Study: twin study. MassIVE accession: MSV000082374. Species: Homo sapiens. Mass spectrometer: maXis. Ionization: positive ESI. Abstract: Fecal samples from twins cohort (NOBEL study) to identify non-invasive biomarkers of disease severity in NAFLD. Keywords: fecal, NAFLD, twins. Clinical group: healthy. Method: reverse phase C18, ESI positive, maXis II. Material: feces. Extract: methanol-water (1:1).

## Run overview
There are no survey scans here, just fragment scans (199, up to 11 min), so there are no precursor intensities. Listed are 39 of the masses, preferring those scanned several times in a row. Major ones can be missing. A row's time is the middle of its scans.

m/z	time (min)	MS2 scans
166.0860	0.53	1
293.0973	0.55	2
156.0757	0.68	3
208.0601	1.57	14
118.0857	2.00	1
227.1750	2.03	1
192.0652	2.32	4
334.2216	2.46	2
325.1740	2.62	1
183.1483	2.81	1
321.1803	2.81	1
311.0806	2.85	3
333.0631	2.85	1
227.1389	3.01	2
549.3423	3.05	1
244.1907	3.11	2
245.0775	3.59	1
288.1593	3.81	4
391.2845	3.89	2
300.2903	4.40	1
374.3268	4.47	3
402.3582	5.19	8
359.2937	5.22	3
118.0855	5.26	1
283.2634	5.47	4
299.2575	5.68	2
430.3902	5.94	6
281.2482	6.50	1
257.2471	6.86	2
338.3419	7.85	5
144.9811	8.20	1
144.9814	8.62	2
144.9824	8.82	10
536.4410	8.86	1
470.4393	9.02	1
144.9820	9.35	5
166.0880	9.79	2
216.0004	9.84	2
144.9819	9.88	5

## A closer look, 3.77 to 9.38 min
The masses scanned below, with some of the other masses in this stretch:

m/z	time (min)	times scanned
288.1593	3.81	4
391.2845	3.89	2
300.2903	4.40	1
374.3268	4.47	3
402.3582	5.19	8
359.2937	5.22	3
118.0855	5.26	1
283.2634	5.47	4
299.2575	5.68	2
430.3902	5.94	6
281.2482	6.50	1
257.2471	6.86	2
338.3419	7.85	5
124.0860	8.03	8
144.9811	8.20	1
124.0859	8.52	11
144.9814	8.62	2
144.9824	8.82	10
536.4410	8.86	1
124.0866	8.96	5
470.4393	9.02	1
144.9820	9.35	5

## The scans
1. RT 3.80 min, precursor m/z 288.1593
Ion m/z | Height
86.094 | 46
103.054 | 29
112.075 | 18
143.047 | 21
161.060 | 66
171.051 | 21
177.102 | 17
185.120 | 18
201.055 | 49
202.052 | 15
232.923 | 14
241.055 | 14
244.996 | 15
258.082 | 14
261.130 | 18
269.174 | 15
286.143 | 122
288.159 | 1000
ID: Ion C17H22NO3+, likely [M+H]+ of C17H21NO3; structure open.

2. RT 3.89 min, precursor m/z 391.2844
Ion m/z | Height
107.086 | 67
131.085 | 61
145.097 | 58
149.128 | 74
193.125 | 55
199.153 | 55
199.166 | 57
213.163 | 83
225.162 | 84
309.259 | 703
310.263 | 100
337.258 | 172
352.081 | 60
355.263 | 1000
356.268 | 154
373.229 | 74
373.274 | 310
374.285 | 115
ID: Composition C24H39O4+; not identified further. Estimated probability 0.98. Likely class: Steroids and steroid derivatives. This scan alone may not settle the call.
Fragment ions: m/z 373.274 C24H37O3+ loss of H2O | m/z 355.263 C24H35O2+ loss of 2 H2O | m/z 213.163 C16H21+ | m/z 131.085 C10H11+ | m/z 107.086 C8H11+

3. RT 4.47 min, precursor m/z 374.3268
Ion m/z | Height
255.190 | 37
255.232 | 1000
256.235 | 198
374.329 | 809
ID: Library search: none. Candidate ion formulas, none certain: C21H44NO4+ 0.15.

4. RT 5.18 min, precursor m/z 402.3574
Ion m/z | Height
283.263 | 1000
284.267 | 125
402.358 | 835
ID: Likely 2-hexadecanoyloxyethyl-bis(2-hydroxyethyl)-methylazanium, CCCCCCCCCCCCCCCC(=O)OCC[N+](C)(CCO)CCO or a close isomer (C23H48NO4, [M]+). Estimated probability 0.70.
Fragment ions: m/z 402.358 C23H48NO4+ precursor | m/z 283.263 C18H35O2+

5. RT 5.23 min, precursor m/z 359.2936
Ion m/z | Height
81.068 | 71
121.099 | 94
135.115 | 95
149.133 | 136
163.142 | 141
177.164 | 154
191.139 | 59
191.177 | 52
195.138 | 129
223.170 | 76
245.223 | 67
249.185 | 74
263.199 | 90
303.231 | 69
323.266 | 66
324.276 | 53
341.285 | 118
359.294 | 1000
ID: Ion formula probably C24H39O2+. This scan alone may not settle the call.

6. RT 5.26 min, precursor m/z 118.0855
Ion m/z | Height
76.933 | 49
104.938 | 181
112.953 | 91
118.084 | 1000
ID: Ion formula probably C5H12NO2+.

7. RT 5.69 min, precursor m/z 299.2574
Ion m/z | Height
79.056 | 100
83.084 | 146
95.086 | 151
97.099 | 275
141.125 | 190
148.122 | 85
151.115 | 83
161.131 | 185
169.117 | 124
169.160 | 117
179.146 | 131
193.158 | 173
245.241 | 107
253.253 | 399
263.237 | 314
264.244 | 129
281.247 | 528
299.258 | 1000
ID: Composition C18H35O3+; not identified further.

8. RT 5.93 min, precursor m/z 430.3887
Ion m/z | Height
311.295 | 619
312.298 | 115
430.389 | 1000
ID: [M]+ of C25H52NO4; a weak lead is bis(2-hydroxyethyl)-methyl-(2-octadecanoyloxyethyl)azanium, CCCCCCCCCCCCCCCCCC(=O)OCC[N+](C)(CCO)CCO or something close to it. Estimated probability 0.62.
Fragment ions: m/z 430.389 C25H52NO4+ precursor | m/z 311.295 C20H39O2+

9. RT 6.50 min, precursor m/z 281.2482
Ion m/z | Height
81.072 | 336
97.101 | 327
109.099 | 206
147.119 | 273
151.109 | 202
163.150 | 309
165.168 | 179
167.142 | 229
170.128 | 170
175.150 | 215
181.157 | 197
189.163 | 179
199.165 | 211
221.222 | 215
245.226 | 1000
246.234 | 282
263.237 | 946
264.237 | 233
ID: Composition C18H33O2+; not identified further. Much of the strong signal is not assigned to this ion.

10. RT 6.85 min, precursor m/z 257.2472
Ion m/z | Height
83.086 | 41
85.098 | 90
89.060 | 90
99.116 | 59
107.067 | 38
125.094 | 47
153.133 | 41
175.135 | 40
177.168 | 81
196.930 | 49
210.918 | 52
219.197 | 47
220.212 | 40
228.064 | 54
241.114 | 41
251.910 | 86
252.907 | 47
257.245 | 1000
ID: Ion C16H33O2+, likely [M+H]+ of C16H32O2; structure open.

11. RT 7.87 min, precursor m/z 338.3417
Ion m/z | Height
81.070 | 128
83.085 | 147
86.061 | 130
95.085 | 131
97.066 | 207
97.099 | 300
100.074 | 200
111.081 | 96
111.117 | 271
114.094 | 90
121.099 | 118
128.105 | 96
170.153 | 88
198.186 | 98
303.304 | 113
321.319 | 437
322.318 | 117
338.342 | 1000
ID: Composition C22H44NO+; not identified further. This scan alone may not settle the call.

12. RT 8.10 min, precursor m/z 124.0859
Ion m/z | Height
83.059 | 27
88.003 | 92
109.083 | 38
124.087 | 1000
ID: Composition C6H10N3+; not identified further. This scan alone may not settle the call.

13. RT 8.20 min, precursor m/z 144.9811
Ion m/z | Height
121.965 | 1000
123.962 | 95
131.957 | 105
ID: Reads as inorganic or metal-containing ion. Estimated probability 0.80.

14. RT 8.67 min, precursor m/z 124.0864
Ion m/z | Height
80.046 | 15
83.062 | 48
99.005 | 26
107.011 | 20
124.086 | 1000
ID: Composition C6H10N3+; not identified further. This scan alone may not settle the call.

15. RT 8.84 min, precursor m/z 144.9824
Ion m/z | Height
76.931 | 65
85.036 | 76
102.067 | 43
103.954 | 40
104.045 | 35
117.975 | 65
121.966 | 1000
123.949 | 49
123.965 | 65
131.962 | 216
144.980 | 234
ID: Reads as inorganic or metal-containing ion. Estimated probability 0.80.

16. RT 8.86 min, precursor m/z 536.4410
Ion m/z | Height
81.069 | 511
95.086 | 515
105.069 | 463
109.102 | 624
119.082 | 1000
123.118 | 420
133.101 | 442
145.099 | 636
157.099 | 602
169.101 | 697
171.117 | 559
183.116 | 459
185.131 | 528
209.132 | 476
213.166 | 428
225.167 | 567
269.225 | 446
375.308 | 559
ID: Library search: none. No formula scored well. Fragments with one fitting formula: 171.117 C13H15+, 169.101 C13H13+, 133.101 C10H13+, 95.086 C7H11+, 81.069 C6H9+.

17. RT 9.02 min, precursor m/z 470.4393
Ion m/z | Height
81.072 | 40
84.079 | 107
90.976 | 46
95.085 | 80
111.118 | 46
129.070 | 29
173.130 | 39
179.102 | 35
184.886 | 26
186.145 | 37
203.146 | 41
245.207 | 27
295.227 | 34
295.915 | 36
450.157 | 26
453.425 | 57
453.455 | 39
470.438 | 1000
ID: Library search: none. No formula scored well. Fragments with one fitting formula: 129.070 C10H9+, 95.085 C7H11+.

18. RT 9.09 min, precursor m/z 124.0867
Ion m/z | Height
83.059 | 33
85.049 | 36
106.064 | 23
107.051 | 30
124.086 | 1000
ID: Composition C6H10N3+; not identified further. This scan alone may not settle the call.

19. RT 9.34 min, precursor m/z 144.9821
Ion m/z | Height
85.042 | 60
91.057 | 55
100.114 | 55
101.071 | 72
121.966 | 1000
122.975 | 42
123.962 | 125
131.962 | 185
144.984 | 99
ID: Reads as inorganic or metal-containing ion. Estimated probability 0.80.

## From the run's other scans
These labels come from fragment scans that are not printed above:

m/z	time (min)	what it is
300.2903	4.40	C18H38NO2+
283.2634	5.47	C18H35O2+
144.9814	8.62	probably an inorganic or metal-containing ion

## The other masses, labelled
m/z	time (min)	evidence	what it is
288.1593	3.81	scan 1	probably C17H21NO3 [M+H]+
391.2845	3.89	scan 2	probably C24H39O4+
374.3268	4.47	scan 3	unknown
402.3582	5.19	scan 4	likely 2-hexadecanoyloxyethyl-bis(2-hydroxyethyl)-methylazanium or an isomer, C23H48NO4 [M]+, usually a lab contaminant
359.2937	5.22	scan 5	tentatively C24H39O2+
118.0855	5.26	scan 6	tentatively C5H12NO2+
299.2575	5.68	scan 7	probably C18H35O3+
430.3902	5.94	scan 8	tentatively bis(2-hydroxyethyl)-methyl-(2-octadecanoyloxyethyl)azanium or an isomer, C25H52NO4 [M]+, usually a lab contaminant
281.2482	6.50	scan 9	probably C18H33O2+ (the spectrum may be mixed)
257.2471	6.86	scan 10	probably C16H32O2 [M+H]+
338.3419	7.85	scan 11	probably C22H44NO+
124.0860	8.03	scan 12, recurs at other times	probably C6H10N3+ (perhaps background, or a peak's tail)
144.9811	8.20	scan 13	probably an inorganic or metal-containing ion
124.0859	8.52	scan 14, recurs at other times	probably C6H10N3+ (perhaps background, or a peak's tail)
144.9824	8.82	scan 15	probably an inorganic or metal-containing ion
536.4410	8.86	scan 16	unknown
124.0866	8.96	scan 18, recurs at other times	probably C6H10N3+ (perhaps background, or a peak's tail)
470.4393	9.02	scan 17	unknown
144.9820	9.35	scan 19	probably an inorganic or metal-containing ion